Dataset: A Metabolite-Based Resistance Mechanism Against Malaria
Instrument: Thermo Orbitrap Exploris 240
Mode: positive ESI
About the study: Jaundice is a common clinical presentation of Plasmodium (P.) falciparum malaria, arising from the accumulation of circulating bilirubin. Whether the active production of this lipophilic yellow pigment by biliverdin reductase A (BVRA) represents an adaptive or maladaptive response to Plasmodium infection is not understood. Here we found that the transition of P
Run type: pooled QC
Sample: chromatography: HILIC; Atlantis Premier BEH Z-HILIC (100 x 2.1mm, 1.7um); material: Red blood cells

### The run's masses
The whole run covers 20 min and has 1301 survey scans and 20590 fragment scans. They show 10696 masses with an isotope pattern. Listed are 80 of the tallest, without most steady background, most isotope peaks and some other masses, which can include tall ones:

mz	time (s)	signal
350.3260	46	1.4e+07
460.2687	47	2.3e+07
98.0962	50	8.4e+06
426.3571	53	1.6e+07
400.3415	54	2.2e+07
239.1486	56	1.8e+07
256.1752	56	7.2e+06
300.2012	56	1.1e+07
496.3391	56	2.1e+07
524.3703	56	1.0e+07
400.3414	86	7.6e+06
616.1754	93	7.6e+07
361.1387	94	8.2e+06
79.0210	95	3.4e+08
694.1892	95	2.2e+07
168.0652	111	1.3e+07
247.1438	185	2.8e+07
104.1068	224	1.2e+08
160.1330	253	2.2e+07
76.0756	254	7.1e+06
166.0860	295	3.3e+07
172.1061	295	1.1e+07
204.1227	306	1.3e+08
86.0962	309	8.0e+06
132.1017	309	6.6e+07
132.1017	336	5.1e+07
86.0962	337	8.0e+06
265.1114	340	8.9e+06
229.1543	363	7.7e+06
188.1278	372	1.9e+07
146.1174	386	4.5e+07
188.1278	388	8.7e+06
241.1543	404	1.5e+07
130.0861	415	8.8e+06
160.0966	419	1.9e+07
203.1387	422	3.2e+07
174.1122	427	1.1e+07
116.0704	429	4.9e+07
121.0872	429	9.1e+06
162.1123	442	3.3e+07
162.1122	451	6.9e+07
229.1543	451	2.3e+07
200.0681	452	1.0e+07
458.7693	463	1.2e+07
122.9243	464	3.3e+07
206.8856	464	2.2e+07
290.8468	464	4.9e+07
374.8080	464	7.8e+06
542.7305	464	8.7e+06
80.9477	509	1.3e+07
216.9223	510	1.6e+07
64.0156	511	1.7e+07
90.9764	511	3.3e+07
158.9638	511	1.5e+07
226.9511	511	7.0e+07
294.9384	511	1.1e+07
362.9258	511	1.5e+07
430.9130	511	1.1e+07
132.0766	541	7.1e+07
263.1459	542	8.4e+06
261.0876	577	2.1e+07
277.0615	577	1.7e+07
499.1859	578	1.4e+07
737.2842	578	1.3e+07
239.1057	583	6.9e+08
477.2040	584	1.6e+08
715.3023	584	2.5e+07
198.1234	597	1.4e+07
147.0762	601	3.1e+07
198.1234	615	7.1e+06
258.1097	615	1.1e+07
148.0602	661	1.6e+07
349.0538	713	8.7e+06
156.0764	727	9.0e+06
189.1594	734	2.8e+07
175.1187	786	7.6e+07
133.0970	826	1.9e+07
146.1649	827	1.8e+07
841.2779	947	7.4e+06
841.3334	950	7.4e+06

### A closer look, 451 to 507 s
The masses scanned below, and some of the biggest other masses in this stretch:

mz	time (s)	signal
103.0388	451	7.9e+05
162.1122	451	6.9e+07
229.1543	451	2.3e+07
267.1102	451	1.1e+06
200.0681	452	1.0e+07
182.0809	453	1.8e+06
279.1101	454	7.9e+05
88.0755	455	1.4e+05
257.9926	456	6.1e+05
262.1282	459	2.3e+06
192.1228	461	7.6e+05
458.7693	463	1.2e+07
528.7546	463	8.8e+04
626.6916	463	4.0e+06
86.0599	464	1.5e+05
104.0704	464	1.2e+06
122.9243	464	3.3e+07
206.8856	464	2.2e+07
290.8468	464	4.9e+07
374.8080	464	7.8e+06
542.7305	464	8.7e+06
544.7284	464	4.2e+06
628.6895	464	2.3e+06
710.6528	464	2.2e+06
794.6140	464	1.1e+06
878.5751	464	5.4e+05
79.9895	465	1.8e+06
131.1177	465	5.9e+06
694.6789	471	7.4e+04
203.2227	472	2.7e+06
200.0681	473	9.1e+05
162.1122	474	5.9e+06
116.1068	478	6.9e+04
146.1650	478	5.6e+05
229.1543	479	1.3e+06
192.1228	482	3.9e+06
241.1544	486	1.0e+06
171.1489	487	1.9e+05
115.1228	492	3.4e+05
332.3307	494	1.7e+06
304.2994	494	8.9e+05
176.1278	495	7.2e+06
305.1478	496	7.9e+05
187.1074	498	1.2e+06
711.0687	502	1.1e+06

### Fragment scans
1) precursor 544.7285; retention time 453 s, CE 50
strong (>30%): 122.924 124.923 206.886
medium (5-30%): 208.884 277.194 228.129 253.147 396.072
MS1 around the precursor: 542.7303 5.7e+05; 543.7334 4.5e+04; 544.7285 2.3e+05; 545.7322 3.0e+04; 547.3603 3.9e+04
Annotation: Reads as inorganic or metal-containing ion. (p = 0.80)

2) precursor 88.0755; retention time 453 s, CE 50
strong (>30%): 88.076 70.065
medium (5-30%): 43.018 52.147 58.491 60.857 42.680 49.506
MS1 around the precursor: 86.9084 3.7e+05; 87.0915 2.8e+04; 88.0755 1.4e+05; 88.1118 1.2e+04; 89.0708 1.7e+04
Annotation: Likely formula C4H9NO ([M+H]+, ion C4H10NO+). (p = 0.88).
Structure candidates for C4H9NO [M+H]+, most likely first: 24% Dimethylacetamide, CC(=O)N(C)C | 7% 3-aminobutan-2-one, CC(=O)C(C)N | 4% pyrrolidin-3-ol, OC1CCNC1 | 3% 2-(1-Aziridinyl)ethanol, OCCN1CC1 | 62% something else
Peak formulas, by exact mass: 43.018 = C2H3O+ loss of C2H7N | 70.065 = C4H8N+ loss of H2O | 88.076 = C4H10NO+ (precursor)

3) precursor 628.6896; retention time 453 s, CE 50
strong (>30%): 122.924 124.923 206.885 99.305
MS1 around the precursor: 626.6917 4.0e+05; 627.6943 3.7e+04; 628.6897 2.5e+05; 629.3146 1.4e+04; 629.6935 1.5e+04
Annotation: Reads as inorganic or metal-containing ion. (p = 0.80)

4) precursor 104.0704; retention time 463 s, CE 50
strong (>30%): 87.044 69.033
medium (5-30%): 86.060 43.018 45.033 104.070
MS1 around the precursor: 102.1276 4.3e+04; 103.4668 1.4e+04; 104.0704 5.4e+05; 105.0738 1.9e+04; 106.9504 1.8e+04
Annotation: C4H9NO2, seen as [M+H]+. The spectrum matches gamma-Aminobutyric acid, O=C(O)CCCN (MSI level 2).
Peak formulas, by exact mass: 43.018 = C2H3O+ loss of C2H7NO | 45.033 = C2H5O+ loss of C2H5NO | 69.033 = C4H5O+ loss of H2O + NH3 | 86.060 = C4H8NO+ loss of H2O | 87.044 = C4H7O2+ loss of NH3 | 104.070 = C4H10NO2+ (precursor)

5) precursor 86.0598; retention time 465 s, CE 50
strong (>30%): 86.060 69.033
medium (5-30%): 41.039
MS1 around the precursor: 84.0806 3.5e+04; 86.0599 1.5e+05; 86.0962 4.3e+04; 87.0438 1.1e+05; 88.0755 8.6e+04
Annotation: Comes out with scan 4, and the two masses fit one molecule, C4H9NO2, as [M+H]+ there and [M+H-H2O]+ here. That would make the ion C4H8NO+.
Peak formulas, by exact mass: 41.039 = C3H5+ loss of CH3NO | 69.033 = C4H5O+ loss of NH3 | 86.060 = C4H8NO+ (precursor)

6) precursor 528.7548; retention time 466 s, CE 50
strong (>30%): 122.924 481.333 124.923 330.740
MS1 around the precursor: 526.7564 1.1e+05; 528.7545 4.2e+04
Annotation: Reads as inorganic or metal-containing ion. (p = 0.65)

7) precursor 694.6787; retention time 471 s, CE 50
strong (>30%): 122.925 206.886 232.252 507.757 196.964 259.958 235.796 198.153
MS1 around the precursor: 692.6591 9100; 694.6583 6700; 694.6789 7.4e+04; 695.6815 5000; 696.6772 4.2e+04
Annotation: Reads as inorganic or metal-containing ion. (p = 0.65)

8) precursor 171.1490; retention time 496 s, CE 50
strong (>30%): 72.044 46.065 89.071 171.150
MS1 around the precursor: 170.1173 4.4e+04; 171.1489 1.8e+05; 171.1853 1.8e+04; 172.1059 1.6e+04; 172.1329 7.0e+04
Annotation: C9H18N2O, seen as [M+H]+; assigned to 3-Cyclohexyl-1,1-dimethylurea, CN(C)C(=O)NC1CCCCC1. (p = 0.90).
Structure candidates for C9H18N2O [M+H]+, most likely first: 90% 3-Cyclohexyl-1,1-dimethylurea, CN(C)C(=O)NC1CCCCC1 | 10% something else
Peak formulas, by exact mass: 46.065 = C2H8N+ | 72.044 = C3H6NO+ loss of C6H13N | 89.071 = C3H9N2O+ loss of C6H10 | 171.150 = C9H19N2O+ (precursor)

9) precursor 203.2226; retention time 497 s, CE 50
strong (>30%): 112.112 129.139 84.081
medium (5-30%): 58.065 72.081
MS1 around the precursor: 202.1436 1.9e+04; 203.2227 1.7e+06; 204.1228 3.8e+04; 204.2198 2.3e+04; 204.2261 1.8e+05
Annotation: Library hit: Spermine; C10H26N4; [M+H]+; NCCCNCCCCNCCCN.
Peak formulas, by exact mass: 58.065 = C3H8N+ | 72.081 = C4H10N+ | 84.081 = C5H10N+ | 129.139 = C7H17N2+ (*CCCCNCCCN)

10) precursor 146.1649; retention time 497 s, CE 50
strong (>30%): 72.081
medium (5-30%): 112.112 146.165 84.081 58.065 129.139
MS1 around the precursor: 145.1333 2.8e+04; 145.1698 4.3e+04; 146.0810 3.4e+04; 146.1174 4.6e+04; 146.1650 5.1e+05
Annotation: Putatively spermidine (C7H19N3, [M+H]+): NCCCCNCCCN.
Peak formulas, by exact mass: 58.065 = C3H8N+ loss of C4H12N2 | 72.081 = C4H10N+ (*CCCCN) | 129.139 = C7H17N2+ loss of NH3 | 146.165 = C7H20N3+ (precursor)

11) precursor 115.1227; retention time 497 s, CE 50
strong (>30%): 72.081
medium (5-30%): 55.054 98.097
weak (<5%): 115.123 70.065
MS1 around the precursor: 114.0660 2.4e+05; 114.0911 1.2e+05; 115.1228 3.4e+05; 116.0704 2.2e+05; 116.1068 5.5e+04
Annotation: Likely formula C6H14N2 ([M+H]+, ion C6H15N2+). (p = 0.74).
Structure candidates for C6H14N2 [M+H]+, most likely first: 5% 2,4,5-trimethylimidazolidine, CC1NC(C)C(C)N1 | 4% 2-methyl-1,3-diazepane, CC1NCCCCN1 | 4% N'-ethenylbutane-1,4-diamine, C=CNCCCCN | 3% 2-(aziridin-1-yl)-2-methylpropan-1-amine, CC(C)(CN)N1CC1 | 84% something else
Peak formulas, by exact mass: 55.054 = C4H7+ loss of C2H8N2 | 70.065 = C4H8N+ loss of C2H7N | 72.081 = C4H10N+ loss of C2H5N | 98.097 = C6H12N+ loss of NH3 | 115.123 = C6H15N2+ (precursor)

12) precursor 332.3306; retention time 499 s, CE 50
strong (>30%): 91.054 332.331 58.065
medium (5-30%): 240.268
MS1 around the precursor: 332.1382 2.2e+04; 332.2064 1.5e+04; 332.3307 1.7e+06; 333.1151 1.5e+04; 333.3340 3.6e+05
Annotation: Ion formula C23H42N+; adduct and structure open. (p = 1.00). Likely class: Benzene and substituted derivatives.
Peak formulas, by exact mass: 58.065 = C3H8N+ | 91.054 = C7H7+ | 240.268 = C16H34N+ loss of C7H8 | 332.331 = C23H42N+ (precursor)

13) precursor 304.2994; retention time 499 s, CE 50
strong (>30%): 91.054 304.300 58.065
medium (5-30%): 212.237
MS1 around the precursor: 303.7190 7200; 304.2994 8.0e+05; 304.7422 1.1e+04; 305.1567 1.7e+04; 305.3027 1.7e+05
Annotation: Ion formula C21H38N+; adduct and structure open. (p = 1.00).
Peak formulas, by exact mass: 58.065 = C3H8N+ | 91.054 = C7H7+ | 212.237 = C14H30N+ loss of C7H8 | 304.300 = C21H38N+ (precursor)

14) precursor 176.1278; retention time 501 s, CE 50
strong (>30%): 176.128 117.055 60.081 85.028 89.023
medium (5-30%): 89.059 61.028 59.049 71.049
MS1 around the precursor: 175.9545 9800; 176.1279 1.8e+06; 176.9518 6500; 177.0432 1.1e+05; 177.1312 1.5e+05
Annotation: Ion formula C8H18NO3+; adduct and structure open. (p = 1.00).
Peak formulas, by exact mass: 59.049 = C3H7O+ | 60.081 = C3H10N+ | 61.028 = C2H5O2+ | 71.049 = C4H7O+ | 85.028 = C4H5O2+ | 89.023 = C3H5O3+ loss of C5H13N | 89.059 = C4H9O2+ loss of C4H9NO | 117.055 = C5H9O3+ loss of C3H9N | 176.128 = C8H18NO3+ (precursor)

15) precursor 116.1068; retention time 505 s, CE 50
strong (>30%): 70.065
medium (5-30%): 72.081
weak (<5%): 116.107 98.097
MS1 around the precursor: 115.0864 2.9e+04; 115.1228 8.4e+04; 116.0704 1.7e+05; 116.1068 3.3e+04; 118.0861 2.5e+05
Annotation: Ion formula C6H14NO+; adduct and structure open. (p = 1.00).
Peak formulas, by exact mass: 70.065 = C4H8N+ loss of C2H6O | 72.081 = C4H10N+ loss of C2H4O | 98.097 = C6H12N+ loss of H2O | 116.107 = C6H14NO+ (precursor)

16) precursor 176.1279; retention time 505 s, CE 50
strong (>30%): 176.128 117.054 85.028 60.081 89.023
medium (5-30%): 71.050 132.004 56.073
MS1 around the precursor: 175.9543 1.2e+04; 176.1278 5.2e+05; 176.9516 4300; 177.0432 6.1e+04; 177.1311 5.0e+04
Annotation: Ion formula C8H18NO3+; adduct and structure open. (p = 1.00).
Peak formulas, by exact mass: 60.081 = C3H10N+ | 71.050 = C4H7O+ | 85.028 = C4H5O2+ | 89.023 = C3H5O3+ loss of C5H13N | 117.054 = C5H9O3+ loss of C3H9N | 176.128 = C8H18NO3+ (precursor)

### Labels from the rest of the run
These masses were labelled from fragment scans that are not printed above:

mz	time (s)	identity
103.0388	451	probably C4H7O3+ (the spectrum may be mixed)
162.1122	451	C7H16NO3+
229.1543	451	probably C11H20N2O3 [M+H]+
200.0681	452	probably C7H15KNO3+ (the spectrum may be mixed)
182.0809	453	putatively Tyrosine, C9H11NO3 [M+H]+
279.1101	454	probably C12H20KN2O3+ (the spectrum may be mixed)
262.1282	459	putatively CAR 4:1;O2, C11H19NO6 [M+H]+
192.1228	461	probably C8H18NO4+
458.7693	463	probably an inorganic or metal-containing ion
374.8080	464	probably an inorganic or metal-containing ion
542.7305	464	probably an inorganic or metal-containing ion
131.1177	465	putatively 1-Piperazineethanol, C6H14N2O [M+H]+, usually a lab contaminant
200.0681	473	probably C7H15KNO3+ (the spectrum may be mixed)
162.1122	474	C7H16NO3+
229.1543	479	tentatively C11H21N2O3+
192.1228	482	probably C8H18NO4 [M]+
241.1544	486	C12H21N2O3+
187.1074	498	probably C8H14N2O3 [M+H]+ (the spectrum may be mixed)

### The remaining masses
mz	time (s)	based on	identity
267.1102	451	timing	probably [M+K]+ of the molecule that gives 229.1543 (C11H20N2O3)
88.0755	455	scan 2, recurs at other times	probably C4H9NO [M+H]+ (perhaps background, or a peak's tail)
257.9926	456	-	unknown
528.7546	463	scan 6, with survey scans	probably an isotope peak of 526.7565
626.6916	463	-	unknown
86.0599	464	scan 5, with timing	probably [M+H-H2O]+ of the molecule that gives 104.0704 (putatively gamma-Aminobutyric acid)
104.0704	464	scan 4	putatively gamma-Aminobutyric acid, C4H9NO2 [M+H]+
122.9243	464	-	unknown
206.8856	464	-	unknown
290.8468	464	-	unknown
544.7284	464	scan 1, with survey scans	probably an isotope peak of 542.7305
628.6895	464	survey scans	probably an isotope peak of 626.6916
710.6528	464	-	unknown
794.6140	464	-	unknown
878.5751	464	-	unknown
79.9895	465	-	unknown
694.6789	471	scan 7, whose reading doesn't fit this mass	unknown
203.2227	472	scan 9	putatively Spermine, C10H26N4 [M+H]+
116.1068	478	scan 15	C6H14NO+
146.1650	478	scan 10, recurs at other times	putatively spermidine, C7H19N3 [M+H]+ (perhaps background, or a peak's tail)
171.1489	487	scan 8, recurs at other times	3-Cyclohexyl-1,1-dimethylurea, C9H18N2O [M+H]+ (perhaps background, or a peak's tail)
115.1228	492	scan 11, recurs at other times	probably C6H14N2 [M+H]+ (perhaps background, or a peak's tail)
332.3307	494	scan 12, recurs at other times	C23H42N+ (perhaps background, or a peak's tail)
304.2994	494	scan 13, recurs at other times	C21H38N+ (perhaps background, or a peak's tail)
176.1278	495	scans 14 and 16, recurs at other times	C8H18NO3+ (perhaps background, or a peak's tail)
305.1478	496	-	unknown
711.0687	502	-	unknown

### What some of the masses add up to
- At 451 s, 2 masses probably come from one molecule, C11H20N2O3: 229.1543 [M+H]+ and 267.1102 [M+K]+.
- At 464 s, 2 masses probably come from one molecule, putatively gamma-Aminobutyric acid (C4H9NO2): 104.0704 [M+H]+ and 86.0599 [M+H-H2O]+.